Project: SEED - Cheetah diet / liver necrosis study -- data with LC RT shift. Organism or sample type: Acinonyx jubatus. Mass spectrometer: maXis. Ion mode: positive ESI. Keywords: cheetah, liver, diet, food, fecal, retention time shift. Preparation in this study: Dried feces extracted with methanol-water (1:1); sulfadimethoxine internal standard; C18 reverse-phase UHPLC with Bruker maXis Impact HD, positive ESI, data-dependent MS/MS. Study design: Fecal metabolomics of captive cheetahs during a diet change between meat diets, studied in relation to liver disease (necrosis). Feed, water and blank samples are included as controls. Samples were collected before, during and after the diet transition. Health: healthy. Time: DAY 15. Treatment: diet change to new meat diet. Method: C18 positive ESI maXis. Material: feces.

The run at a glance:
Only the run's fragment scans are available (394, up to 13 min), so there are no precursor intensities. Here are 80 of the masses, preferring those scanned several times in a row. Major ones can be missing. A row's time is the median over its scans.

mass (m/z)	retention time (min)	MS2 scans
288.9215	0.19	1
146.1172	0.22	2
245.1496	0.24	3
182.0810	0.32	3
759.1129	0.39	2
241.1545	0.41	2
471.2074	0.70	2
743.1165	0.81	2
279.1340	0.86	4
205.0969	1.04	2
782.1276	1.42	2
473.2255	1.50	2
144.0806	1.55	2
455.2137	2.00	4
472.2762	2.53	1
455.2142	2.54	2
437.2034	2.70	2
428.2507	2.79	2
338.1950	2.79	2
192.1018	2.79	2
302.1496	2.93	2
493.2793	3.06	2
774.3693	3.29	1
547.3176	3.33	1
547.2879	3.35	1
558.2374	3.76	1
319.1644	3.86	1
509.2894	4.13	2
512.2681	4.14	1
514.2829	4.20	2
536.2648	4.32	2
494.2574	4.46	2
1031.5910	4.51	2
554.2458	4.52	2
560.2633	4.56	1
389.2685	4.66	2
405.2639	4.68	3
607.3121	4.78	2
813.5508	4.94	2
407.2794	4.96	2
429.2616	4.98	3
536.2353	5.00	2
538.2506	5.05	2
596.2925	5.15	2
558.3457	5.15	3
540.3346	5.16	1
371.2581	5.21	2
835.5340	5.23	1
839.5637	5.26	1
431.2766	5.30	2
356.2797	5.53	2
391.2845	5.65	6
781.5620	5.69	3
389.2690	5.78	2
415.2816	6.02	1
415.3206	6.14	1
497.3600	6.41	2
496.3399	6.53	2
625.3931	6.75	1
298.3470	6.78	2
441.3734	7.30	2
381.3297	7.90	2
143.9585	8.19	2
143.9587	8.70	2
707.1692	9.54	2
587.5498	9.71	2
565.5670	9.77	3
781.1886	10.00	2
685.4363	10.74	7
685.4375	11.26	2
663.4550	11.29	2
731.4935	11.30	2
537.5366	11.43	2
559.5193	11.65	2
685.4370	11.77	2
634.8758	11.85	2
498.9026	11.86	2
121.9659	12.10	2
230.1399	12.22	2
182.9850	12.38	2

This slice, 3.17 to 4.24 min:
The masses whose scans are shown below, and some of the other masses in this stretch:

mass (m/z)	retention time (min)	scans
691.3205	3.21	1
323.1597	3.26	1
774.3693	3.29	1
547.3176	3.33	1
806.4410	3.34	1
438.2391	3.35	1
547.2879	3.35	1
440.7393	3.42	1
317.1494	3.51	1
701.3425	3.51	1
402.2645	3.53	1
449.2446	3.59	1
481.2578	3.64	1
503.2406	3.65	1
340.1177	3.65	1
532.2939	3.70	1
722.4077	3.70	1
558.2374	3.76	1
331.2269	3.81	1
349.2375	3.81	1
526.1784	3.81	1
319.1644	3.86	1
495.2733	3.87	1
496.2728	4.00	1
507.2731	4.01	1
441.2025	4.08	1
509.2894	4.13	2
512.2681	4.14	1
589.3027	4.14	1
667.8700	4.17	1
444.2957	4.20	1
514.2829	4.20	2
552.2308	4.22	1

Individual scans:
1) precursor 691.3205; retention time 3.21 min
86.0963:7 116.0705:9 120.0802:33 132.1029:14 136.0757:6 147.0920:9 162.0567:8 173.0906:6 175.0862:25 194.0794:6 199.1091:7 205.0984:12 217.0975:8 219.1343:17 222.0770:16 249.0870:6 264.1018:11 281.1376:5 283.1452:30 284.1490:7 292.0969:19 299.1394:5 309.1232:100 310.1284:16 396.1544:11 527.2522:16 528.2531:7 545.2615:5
Ion formula probably C33H47N4O12+.
Peaks:
86.0963 = C5H12N+
116.0705 = C5H10NO2+
120.0802 = C8H10N+
136.0757 = C8H10NO+
147.0920 = C9H11N2+
175.0862 = C10H11N2O+
217.0975 = C12H13N2O2+
219.1343 = C9H19N2O4+
249.0870 = C12H13N2O4+
264.1018 = C17H14NO2+
281.1376 = C15H21O5+
292.0969 = C18H14NO3+
299.1394 = C17H19N2O3+
309.1232 = C18H17N2O3+
396.1544 = C21H22N3O5+
527.2522 = C32H35N2O5+

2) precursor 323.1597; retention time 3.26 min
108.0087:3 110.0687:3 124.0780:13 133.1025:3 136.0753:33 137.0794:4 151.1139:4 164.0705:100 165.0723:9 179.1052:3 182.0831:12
Ion formula C16H23N2O5+; adduct and structure open. This scan alone may not settle the call.
Peaks:
136.0753 = C8H10NO+
164.0705 = C9H10NO2+

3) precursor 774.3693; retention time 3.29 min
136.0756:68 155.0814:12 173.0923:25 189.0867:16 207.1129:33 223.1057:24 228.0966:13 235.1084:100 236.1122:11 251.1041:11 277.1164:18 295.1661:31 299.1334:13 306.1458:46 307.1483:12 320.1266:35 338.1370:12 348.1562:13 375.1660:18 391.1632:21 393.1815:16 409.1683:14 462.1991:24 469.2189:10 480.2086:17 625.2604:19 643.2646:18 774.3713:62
By mass alone: 173.0923 C7H13N2O3+, 155.0814 C7H11N2O2+, 136.0756 C8H10NO+. No confident formula. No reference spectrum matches.

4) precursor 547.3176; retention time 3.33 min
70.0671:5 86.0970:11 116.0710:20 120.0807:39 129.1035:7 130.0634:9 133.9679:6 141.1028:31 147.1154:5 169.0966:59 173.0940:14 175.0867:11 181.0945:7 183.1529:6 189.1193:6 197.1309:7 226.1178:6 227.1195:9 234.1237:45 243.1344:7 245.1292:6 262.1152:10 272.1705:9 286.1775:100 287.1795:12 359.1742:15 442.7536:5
By mass alone: 120.0807 C8H10N+, 116.0710 C5H10NO2+. No confident formula. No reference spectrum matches.

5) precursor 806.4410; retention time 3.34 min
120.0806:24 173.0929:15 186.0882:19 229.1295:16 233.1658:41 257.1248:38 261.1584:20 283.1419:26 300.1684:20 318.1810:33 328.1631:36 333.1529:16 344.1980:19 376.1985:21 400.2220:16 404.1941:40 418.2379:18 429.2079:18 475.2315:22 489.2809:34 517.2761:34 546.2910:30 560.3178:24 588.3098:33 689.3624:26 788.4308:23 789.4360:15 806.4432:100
Ion formula probably C37H60N9O11+.
Peaks:
120.0806 = C8H10N+
229.1295 = C9H17N4O3+
283.1419 = C13H15N8+
300.1684 = C13H18N9+
318.1810 = C17H24N3O3+
328.1631 = C14H18N9O+
400.2220 = C22H30N3O4+
404.1941 = C20H22N9O+
475.2315 = C26H35O8+
788.4308 = C37H58N9O10+ (H2O lost)
789.4360 = C37H59N9O10+•
806.4432 = precursor

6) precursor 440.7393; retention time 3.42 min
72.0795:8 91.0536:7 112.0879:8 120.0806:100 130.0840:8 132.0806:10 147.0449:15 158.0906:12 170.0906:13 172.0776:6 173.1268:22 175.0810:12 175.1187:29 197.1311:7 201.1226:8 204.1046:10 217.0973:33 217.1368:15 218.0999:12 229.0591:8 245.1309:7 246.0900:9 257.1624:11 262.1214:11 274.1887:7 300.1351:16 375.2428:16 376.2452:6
By mass alone: 132.0806 C9H10N+, 120.0806 C8H10N+, 91.0536 C7H7+. No confident formula. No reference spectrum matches.

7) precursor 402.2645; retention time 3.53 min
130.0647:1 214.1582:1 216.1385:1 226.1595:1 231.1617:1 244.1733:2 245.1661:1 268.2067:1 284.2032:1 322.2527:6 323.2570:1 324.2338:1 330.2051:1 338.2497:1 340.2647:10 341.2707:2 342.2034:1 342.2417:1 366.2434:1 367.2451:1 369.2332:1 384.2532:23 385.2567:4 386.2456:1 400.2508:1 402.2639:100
C24H36NO4+; most likely C24H35NO4 as [M+H]+. No structure assigned.
Peaks:
214.1582 = C15H20N+
226.1595 = C16H20N+
322.2527 = C23H32N+ (CH4O4 lost)
330.2051 = C20H28NO3+ (C4H8O lost)
384.2532 = C24H34NO3+ (H2O lost)
402.2639 = precursor

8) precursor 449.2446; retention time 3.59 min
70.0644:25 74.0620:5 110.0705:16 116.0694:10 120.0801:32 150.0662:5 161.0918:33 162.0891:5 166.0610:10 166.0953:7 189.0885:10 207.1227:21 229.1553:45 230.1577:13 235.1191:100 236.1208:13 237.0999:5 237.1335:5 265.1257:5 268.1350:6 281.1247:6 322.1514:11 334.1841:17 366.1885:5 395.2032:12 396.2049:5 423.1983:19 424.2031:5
Likely magnesium adduct ion: MgC17H37N4O8+.

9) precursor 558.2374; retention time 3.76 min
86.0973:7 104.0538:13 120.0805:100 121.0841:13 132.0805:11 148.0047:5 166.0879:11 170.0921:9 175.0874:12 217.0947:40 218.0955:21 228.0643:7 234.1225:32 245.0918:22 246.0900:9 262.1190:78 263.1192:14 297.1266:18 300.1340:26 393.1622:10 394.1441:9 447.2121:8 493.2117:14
Likely CSCCC(NC(=O)C(CC(N)=O)NC(=O)C(N)Cc1ccccc1)C(=O)NC(Cc1ccccc1)C(=O)O or a close isomer (C27H35N5O6S, [M+H]+).
Peaks:
86.0973 = C5H12N+
120.0805 = C8H10N+
132.0805 = C9H10N+
170.0921 = C7H12N3O2+
175.0874 = C10H11N2O+
234.1225 = C12H16N3O2+
246.0900 = C9H16N3O3S+
262.1190 = C13H16N3O3+
393.1622 = C23H25N2O2S+
493.2117 = C23H33N4O6S+ (C4H3N lost)

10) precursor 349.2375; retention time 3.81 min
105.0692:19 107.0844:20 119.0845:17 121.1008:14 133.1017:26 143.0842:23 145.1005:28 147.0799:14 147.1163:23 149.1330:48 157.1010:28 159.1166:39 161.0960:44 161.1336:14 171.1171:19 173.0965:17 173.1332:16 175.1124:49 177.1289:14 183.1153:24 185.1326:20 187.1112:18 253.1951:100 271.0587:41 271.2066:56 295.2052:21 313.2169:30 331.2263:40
C21H33O4+; most likely C21H32O4 as [M+H]+. No structure assigned. Likely class: Steroids and steroid derivatives.
Peaks:
105.0692 = C8H9+
107.0844 = C8H11+
119.0845 = C9H11+
121.1008 = C9H13+
133.1017 = C10H13+
145.1005 = C11H13+
147.0799 = C10H11O+
147.1163 = C11H15+
149.1330 = C11H17+
157.1010 = C12H13+
159.1166 = C12H15+
161.0960 = C11H13O+
171.1171 = C13H15+
173.0965 = C12H13O+
173.1332 = C13H17+
175.1124 = C12H15O+
185.1326 = C14H17+
187.1112 = C13H15O+
253.1951 = C19H25+
295.2052 = C21H27O+ (3 H2O lost)
313.2169 = C21H29O2+ (2 H2O lost)
331.2263 = C21H31O3+ (H2O lost)
Possible structures for C21H32O4 [M+H]+ (probability):
CC(=O)C1(O)CCC2C3CCC4CC(O)CCC4(C)C3C(=O)CC21C (0.44)
Alfadolone, CC12CC(=O)C3C(CCC4CC(O)CCC43C)C1CCC2C(=O)CO (0.30)
CC(=O)C1(O)CCC2C3CC(=O)C4CC(O)CCC4(C)C3CCC21C (0.06)
none of these (0.20)

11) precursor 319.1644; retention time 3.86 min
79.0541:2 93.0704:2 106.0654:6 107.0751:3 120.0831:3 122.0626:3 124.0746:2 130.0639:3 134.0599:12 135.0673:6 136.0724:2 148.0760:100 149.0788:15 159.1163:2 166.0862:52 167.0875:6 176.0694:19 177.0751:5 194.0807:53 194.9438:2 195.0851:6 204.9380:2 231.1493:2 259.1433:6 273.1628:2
C17H23N2O4+; most likely C17H22N2O4 as [M+H]+. No structure assigned.
Peaks:
106.0654 = C7H8N+
134.0599 = C8H8NO+
148.0760 = C9H10NO+
166.0862 = C9H12NO2+
176.0694 = C10H10NO2+
194.0807 = C10H12NO3+
259.1433 = C15H19N2O2+ (C2H4O2 lost)

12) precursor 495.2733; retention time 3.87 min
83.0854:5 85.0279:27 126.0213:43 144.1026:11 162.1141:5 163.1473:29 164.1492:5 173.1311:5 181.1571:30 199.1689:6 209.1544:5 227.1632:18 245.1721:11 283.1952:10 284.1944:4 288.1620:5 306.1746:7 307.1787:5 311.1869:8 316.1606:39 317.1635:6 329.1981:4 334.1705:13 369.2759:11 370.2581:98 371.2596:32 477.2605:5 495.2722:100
C22H43N2O8S+; most likely C22H42N2O8S as [M+H]+. No structure assigned.
Peaks:
83.0854 = C6H11+
85.0279 = C4H5O2+
126.0213 = C2H8NO3S+
144.1026 = C7H14NO2+
163.1473 = C12H19+
199.1689 = C12H23O2+
227.1632 = C13H23O3+
288.1620 = C14H26NO3S+
370.2581 = C20H36NO5+
477.2605 = C22H41N2O7S+ (H2O lost)
495.2722 = precursor
Possible structures for C22H42N2O8S [M+H]+ (probability):
C[N+](C)(C)CC(CC(=O)[O-])OC(=O)CCCCCCCCCCCC(=O)NCCS(=O)(=O)O (in silico) (0.21)
none of these (0.79)

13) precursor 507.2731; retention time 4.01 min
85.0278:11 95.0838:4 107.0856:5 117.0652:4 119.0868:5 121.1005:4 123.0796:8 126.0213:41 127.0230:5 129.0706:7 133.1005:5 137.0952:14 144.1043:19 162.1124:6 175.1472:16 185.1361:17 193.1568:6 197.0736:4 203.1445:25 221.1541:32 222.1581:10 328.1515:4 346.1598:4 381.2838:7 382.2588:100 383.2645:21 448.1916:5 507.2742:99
Ion formula probably C23H43N2O8S+.
Peaks:
85.0278 = C4H5O2+
107.0856 = C8H11+
117.0652 = C4H9N2O2+
121.1005 = C9H13+
123.0796 = C8H11O+
126.0213 = C2H8NO3S+
129.0706 = C10H9+
133.1005 = C10H13+
137.0952 = C9H13O+
162.1124 = C7H16NO3+
175.1472 = C13H19+
185.1361 = C11H21S+
221.1541 = C14H21O2+
381.2838 = C19H41O7+
382.2588 = C21H36NO5+
507.2742 = precursor
Possible structures for C23H42N2O8S [M+H]+ (probability):
C[N+](C)(C)CC(CC(=O)[O-])OC(=O)CCCCCCCC=CCCCC(=O)NCCS(=O)(=O)O (in silico) (0.19)
none of these (0.81)

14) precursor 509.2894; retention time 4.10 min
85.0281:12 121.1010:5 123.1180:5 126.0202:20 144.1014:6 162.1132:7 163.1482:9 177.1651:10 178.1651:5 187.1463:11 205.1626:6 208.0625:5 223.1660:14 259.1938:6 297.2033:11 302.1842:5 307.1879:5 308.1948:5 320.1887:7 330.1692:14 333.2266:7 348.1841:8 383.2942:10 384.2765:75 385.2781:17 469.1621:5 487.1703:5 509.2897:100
Ion formula C23H45N2O8S+; adduct and structure open. This scan alone may not settle the call.

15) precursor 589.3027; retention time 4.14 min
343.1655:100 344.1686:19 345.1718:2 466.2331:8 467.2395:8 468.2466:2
[M+H]+ of C33H40N4O6; best candidate, uncertain: C=CC1=C(C)C(CC2=NC(=Cc3[nH]c(CC4NC(=O)C(C)=C4CC)c(C)c3CCC(=O)O)C(CCC(=O)O)=C2C)NC1=O.
Peaks:
343.1655 = C19H23N2O4+
466.2331 = C26H32N3O5+
Possible structures for C33H40N4O6 [M+H]+ (probability):
C=CC1=C(C)C(CC2=NC(=Cc3[nH]c(CC4NC(=O)C(C)=C4CC)c(C)c3CCC(=O)O)C(CCC(=O)O)=C2C)NC1=O (0.55)
none of these (0.45)

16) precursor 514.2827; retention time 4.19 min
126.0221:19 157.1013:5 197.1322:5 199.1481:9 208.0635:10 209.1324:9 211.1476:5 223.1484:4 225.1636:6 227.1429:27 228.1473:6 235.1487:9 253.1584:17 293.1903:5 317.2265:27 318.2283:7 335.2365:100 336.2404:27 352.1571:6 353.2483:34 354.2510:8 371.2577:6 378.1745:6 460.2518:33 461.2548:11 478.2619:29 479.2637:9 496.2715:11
[M+H]+ of C26H43NO7S, probably 7-oxo-taurodeoxycholate, CC(CCC(=O)NCCS(=O)(=O)O)C1CCC2C3C(=O)CC4CC(O)CCC4(C)C3CC(O)C12C.
Peaks:
126.0221 = C2H8NO3S+
157.1013 = C12H13+
197.1322 = C15H17+
199.1481 = C15H19+
208.0635 = C7H14NO4S+
209.1324 = C16H17+
211.1476 = C16H19+
223.1484 = C17H19+
225.1636 = C17H21+
227.1429 = C16H19O+
235.1487 = C18H19+
253.1584 = C18H21O+
317.2265 = C24H29+
335.2365 = C24H31O+
352.1571 = C18H26NO4S+
353.2483 = C24H33O2+
371.2577 = C24H35O3+
460.2518 = C26H38NO4S+ (3 H2O lost)
478.2619 = C26H40NO5S+ (2 H2O lost)
496.2715 = C26H42NO6S+ (H2O lost)
Possible structures for C26H43NO7S [M+H]+ (probability):
7-oxo-taurodeoxycholate, CC(CCC(=O)NCCS(=O)(=O)O)C1CCC2C3C(=O)CC4CC(O)CCC4(C)C3CC(O)C12C (0.70)
none of these (0.30)

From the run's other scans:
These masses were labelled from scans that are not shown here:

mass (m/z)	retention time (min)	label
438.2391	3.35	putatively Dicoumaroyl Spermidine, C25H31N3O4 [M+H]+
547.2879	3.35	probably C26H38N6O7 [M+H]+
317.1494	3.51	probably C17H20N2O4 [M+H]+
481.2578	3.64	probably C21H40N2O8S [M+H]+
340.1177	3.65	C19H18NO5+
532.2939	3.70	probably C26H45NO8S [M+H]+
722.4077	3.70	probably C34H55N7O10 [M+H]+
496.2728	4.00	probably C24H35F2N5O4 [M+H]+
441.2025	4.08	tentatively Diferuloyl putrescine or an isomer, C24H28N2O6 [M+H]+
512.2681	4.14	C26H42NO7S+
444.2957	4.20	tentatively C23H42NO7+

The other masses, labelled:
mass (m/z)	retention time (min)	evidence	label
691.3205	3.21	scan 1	tentatively C33H47N4O12+
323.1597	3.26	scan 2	probably C16H23N2O5+
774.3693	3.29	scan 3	unknown
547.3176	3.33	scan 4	unknown
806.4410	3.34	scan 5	tentatively C37H60N9O11+
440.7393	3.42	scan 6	unknown
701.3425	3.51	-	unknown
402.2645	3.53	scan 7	probably C24H35NO4 [M+H]+
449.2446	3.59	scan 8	probably a magnesium adduct ion
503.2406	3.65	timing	probably [M+Na]+ of the molecule that gives 481.2578 (C21H40N2O8S)
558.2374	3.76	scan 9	likely CSCCC(NC(=O)C(CC(N)=O)NC(=O)C(N)Cc1ccccc1)C(=O)NC(Cc1ccccc1)C(=O)O or an isomer, C27H35N5O6S [M+H]+
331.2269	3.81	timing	probably [M+H-H2O]+ of the molecule that gives 349.2375 (C21H32O4)
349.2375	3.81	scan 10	probably C21H32O4 [M+H]+
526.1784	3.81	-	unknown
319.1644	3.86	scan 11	probably C17H22N2O4 [M+H]+
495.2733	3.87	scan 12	probably C22H42N2O8S [M+H]+
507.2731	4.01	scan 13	tentatively C23H43N2O8S+
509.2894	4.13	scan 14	probably C23H45N2O8S+
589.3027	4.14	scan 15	tentatively C=CC1=C(C)C(CC2=NC(=Cc3[nH]c(CC4NC(=O)C(C)=C4CC)c(C)c3CCC(=O)O)C(CCC(=O)O)=C2C)NC1=O, C33H40N4O6 [M+H]+
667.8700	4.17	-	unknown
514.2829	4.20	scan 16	likely 7-oxo-taurodeoxycholate, C26H43NO7S [M+H]+
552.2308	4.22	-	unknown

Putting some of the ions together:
- At 3.64 min, 2 masses probably come from one molecule, C21H40N2O8S: 481.2578 [M+H]+ and 503.2406 [M+Na]+.
- At 3.81 min, 2 masses probably come from one molecule, C21H32O4: 349.2375 [M+H]+ and 331.2269 [M+H-H2O]+.